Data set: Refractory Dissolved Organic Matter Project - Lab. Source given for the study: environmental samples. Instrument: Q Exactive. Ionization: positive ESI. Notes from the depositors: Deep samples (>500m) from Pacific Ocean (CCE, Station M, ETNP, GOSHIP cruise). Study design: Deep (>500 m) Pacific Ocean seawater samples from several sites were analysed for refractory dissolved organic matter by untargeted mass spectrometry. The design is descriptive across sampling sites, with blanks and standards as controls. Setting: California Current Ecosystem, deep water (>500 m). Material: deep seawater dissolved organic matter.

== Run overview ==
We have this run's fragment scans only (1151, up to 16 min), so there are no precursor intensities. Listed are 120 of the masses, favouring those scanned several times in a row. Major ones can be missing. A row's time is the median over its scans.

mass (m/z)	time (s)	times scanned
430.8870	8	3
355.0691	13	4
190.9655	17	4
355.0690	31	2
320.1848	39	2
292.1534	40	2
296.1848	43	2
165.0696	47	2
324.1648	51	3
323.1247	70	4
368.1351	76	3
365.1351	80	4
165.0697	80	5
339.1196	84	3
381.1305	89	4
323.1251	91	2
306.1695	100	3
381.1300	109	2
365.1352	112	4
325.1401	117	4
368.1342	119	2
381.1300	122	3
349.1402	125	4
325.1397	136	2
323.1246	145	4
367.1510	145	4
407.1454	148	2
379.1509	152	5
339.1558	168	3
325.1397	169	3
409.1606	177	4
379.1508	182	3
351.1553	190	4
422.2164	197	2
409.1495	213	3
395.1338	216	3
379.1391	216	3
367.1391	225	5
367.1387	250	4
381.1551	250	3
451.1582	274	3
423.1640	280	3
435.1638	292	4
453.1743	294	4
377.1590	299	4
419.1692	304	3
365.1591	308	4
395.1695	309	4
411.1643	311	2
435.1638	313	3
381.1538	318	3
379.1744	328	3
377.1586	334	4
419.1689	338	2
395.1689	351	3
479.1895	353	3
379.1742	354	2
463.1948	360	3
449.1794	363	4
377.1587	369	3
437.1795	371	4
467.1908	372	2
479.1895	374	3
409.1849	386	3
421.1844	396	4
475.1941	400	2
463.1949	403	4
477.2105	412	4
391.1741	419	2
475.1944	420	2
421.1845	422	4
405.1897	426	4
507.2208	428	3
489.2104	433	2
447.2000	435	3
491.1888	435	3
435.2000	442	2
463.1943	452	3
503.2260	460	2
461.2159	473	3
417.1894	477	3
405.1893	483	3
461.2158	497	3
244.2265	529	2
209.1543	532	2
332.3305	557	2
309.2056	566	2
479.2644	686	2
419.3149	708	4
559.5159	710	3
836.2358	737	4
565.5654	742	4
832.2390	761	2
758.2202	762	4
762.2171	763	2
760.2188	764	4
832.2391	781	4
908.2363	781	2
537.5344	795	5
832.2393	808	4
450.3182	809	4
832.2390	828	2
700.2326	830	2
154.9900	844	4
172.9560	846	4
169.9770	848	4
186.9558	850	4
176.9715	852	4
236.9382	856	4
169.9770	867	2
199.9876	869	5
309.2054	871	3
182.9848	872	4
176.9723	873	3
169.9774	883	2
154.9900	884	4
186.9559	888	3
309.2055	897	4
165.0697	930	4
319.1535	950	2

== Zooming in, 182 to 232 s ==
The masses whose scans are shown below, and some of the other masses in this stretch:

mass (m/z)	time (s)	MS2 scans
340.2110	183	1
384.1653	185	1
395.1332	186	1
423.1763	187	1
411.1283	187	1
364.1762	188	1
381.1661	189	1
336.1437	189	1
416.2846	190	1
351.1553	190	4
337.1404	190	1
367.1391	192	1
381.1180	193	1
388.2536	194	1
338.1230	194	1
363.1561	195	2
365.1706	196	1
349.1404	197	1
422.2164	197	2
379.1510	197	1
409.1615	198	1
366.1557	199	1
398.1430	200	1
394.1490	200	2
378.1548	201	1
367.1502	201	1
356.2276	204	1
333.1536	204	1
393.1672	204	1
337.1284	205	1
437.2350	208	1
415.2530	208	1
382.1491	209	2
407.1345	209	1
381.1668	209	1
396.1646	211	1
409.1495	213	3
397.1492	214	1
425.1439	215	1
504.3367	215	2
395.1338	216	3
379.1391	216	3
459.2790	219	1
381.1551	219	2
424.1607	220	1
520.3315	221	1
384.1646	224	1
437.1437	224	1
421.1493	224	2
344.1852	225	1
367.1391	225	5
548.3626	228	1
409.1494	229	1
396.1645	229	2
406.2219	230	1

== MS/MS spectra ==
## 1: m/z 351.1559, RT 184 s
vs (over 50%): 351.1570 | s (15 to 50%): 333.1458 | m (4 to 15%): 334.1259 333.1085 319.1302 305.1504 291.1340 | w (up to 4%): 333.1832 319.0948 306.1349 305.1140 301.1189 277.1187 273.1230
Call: Ion formula C20H24NaO4+; adduct and structure open. This scan alone may not settle the call.

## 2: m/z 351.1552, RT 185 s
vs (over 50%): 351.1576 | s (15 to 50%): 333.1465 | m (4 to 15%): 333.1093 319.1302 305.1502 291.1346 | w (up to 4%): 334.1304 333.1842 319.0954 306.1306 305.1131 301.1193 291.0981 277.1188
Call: Mass differences fit CH2O2 to 305.1502, C2H6O to 305.1131, C2H4O2 to 291.1346.

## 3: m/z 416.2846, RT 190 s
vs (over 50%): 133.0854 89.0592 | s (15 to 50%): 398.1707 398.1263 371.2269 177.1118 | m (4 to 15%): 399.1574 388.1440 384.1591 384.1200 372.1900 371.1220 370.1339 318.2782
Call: Tentative composition C18H42NO9+. Likely class: Organooxygen compounds.
Fragment ions:
- 371.2269 = C16H35O9+ loss of C2H7N
- 177.1118 = C8H17O4+
- 133.0854 = C6H13O3+
- 89.0592 = C4H9O2+

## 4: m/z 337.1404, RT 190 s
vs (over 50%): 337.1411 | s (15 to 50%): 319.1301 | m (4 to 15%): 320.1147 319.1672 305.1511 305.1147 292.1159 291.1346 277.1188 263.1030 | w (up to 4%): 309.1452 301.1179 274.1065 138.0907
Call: Mass differences fit H2O to 319.1301, CH4O to 305.1147, CH2O2 to 291.1346, C2H4O2 to 277.1188. By mass alone: 138.0907 C8H12NO+.

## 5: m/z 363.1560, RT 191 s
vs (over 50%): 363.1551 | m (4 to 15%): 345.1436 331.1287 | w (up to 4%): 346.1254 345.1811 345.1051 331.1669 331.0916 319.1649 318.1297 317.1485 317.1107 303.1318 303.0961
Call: Mass differences fit H2O to 345.1436, CH4O to 331.1287, CO2 to 319.1649.

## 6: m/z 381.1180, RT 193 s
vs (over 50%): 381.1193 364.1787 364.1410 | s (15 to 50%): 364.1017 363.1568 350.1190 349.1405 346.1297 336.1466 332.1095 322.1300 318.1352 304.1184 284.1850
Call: Reads as metal adduct ion.

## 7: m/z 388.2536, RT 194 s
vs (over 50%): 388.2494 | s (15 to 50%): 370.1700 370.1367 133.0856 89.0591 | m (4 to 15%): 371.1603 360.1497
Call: Tentative composition C16H38NO9+. This scan alone may not settle the call.

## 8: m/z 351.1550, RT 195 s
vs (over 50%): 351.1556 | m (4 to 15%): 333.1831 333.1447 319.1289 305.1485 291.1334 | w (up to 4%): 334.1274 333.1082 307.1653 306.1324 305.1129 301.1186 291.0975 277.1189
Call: Reads as metal adduct ion.

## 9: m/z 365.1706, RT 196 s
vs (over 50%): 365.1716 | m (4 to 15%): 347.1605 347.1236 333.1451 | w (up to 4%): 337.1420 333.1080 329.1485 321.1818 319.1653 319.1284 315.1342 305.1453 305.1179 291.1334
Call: Mass differences fit 2 H2O to 329.1485, CH2O2 to 319.1653, C2H6O to 319.1284.

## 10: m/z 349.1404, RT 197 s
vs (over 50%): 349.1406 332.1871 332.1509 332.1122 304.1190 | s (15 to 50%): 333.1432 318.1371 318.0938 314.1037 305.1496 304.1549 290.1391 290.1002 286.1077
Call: Tentative composition C20H22NaO4+. Possibly formed in the source.

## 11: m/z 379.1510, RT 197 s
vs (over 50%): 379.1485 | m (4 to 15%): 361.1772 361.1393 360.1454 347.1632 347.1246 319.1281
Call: C21H24NaO5+; most likely C21H24O5 as [M+Na]+. No structure assigned.

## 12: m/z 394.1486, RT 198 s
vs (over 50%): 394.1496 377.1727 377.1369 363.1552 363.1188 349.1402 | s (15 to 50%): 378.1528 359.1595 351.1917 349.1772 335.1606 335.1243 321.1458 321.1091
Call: No confident match or formula.

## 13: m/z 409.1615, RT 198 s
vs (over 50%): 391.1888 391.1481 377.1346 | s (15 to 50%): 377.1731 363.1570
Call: Tentative composition C22H26NaO6+.

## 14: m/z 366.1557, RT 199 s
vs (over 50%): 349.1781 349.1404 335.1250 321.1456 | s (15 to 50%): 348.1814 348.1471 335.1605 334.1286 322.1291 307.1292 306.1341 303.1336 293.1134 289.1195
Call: Probably not a sample metabolite as such: calcium adduct ion, CaC15H29NO5Na+.

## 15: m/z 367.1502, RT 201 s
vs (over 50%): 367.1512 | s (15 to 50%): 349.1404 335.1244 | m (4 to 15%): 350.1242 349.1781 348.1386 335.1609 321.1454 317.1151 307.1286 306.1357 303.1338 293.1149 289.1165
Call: Mass differences fit CH4O to 335.1244, C2H4O2 to 307.1286, CH2O2 + H2O to 303.1338.

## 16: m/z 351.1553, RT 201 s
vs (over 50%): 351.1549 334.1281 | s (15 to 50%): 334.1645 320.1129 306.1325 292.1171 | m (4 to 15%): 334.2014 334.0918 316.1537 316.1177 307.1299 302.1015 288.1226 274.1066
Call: Tentative composition C17H23N2O6+. This scan alone may not settle the call.
Fragment ions:
- 351.1549 = precursor
- 334.1281 = C17H20NO6+ loss of NH3
- 306.1325 = C16H20NO5+ loss of CH3NO
- 302.1015 = C16H16NO5+
- 292.1171 = C15H18NO5+ loss of C2H5NO
- 288.1226 = C16H18NO4+ loss of CH5NO2
- 274.1066 = C15H16NO4+ loss of C2H7NO2

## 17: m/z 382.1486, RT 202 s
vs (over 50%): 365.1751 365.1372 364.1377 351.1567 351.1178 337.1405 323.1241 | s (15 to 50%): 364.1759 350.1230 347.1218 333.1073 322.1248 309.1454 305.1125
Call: Tentative composition C18H24NO8+. This ion alone may not settle the call.

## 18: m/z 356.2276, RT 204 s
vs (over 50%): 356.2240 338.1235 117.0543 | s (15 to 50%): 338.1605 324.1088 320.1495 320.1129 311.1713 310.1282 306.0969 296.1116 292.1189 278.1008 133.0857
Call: By mass alone: 133.0857 C6H13O3+, 117.0543 C5H9O3+.

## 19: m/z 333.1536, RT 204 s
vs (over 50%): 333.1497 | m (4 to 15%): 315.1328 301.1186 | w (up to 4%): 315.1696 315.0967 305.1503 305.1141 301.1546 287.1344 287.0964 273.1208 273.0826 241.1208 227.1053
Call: Probably not a sample metabolite as such: calcium adduct ion, CaC13H29N2O3S+.

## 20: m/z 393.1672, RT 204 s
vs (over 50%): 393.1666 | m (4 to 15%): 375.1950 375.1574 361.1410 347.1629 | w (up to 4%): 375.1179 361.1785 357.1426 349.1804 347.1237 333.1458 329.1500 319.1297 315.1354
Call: Tentative composition C22H26NaO5+. This scan alone may not settle the call.

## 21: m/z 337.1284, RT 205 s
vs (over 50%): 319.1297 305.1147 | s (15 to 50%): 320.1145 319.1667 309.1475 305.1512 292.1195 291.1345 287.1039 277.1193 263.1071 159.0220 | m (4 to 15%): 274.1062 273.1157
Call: Reads as metal adduct ion.

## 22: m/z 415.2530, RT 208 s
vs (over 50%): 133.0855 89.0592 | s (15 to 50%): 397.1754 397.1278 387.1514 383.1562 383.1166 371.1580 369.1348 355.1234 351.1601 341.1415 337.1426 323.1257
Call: Likely Nonaethylene glycol, OCCOCCOCCOCCOCCOCCOCCOCCOCCO or a close isomer (C18H38O10, [M+H]+).

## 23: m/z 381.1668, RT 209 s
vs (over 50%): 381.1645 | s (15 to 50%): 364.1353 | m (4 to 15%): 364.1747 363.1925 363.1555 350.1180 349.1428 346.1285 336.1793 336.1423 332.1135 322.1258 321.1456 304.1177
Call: Mass differences fit H2O to 363.1555, H2O + NH3 to 346.1285, C2H4O2 to 321.1456.

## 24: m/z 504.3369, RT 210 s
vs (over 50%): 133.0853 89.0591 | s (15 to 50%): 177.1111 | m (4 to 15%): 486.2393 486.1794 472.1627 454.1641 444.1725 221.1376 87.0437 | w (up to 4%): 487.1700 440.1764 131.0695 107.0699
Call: Tentatively CCOCCOCCOCCOCCOCCOCCOCCOCCOCCOCCO (C22H46O11, [M+NH4]+). Likely class: Organooxygen compounds.
Structure candidates for C22H46O11 [M+NH4]+, most likely first:
- CCOCCOCCOCCOCCOCCOCCOCCOCCOCCOCCO 0.60
- OCCOCCOCCOCCOCCCCOCCOCCOCCOCCOCCO 0.03
- not listed 0.37
Fragment ions:
- 221.1376 = C10H21O5+
- 177.1111 = C8H17O4+
- 133.0853 = C6H13O3+
- 89.0591 = C4H9O2+
- 87.0437 = C4H7O2+

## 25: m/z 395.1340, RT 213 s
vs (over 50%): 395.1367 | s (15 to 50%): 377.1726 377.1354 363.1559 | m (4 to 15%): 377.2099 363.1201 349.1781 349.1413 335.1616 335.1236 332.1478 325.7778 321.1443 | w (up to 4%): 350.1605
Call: Tentative composition C19H23O9+. This scan alone may not settle the call.

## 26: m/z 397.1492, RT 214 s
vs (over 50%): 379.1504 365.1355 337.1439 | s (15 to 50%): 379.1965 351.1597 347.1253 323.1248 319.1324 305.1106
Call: Reads as metal adduct ion.

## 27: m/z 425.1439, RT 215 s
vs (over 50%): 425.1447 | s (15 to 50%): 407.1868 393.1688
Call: Tentative composition C20H25O10+. This ion alone may not settle the call.

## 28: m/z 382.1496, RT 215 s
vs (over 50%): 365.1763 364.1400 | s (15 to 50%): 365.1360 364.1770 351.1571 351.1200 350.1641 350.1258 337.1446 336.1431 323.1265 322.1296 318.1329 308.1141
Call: Mass differences fit CH2O2 to 336.1431, CH2O2 + H2O to 318.1329.

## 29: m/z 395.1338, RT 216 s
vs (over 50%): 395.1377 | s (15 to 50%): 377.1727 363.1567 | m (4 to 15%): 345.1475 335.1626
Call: Tentative composition C19H23O9+. This scan alone may not settle the call.

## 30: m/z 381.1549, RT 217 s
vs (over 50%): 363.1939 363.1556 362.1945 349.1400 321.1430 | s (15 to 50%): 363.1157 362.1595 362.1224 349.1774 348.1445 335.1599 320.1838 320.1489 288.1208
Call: Tentative composition C19H25O8+. This scan alone may not settle the call.

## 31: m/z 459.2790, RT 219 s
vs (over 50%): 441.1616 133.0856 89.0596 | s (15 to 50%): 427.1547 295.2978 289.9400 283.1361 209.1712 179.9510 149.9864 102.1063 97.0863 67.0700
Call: Likely decaethylene glycol, OCCOCCOCCOCCOCCOCCOCCOCCOCCOCCO (C20H42O11, [M+H]+).

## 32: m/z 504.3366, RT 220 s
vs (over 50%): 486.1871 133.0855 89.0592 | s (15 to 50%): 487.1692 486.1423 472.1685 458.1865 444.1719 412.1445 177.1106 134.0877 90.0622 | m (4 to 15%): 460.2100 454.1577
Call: Tentative composition C22H50NO11+. This scan alone may not settle the call.

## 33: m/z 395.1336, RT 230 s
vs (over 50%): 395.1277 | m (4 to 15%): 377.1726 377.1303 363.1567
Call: Tentative composition C19H23O9+. This scan alone may not settle the call.

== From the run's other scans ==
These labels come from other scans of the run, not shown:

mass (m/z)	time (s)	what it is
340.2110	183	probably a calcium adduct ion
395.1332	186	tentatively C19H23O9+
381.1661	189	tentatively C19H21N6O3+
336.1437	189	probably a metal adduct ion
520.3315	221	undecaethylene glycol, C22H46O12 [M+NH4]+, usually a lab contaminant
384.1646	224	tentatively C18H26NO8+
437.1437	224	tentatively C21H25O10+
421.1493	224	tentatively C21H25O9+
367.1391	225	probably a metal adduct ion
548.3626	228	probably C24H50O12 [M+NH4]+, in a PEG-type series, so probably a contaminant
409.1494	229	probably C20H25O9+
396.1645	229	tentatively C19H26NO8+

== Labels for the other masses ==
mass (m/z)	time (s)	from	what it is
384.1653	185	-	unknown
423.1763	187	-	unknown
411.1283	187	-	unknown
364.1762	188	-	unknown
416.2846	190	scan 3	tentatively C18H42NO9+
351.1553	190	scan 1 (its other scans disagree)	probably C20H24NaO4+
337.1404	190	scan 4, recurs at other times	unknown (perhaps background, or a peak's tail)
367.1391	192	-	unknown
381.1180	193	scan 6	probably a metal adduct ion
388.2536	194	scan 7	tentatively C16H38NO9+
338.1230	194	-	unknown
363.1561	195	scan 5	unknown
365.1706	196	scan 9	unknown
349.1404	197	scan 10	tentatively C20H22NaO4+
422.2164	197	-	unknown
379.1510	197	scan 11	probably C21H24O5 [M+Na]+
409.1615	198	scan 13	tentatively C22H26NaO6+
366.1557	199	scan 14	probably a calcium adduct ion
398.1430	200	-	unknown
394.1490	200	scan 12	unknown
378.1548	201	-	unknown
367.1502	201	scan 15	unknown
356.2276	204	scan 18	unknown
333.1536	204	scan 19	probably a calcium adduct ion
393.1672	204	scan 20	tentatively C22H26NaO5+
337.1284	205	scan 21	probably a metal adduct ion
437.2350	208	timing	probably [M+Na]+ of the molecule that gives 415.2530 (likely Nonaethylene glycol or an isomer), usually a lab contaminant
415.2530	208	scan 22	likely Nonaethylene glycol or an isomer, C18H38O10 [M+H]+, usually a lab contaminant
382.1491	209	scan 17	tentatively C18H24NO8+
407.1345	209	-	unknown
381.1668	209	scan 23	unknown
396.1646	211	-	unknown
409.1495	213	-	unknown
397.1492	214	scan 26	probably a metal adduct ion
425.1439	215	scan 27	tentatively C20H25O10+
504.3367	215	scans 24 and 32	tentatively CCOCCOCCOCCOCCOCCOCCOCCOCCOCCOCCO, C22H46O11 [M+NH4]+, usually a lab contaminant
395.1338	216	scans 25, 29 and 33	tentatively C19H23O9+
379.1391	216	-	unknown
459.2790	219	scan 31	likely decaethylene glycol, C20H42O11 [M+H]+, usually a lab contaminant
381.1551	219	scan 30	tentatively C19H25O8+
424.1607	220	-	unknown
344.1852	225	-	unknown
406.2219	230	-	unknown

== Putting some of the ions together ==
- At 208 s, 2 masses probably come from one molecule, likely Nonaethylene glycol or an isomer (C18H38O10), usually a lab contaminant: 415.2530 [M+H]+ and 437.2350 [M+Na]+.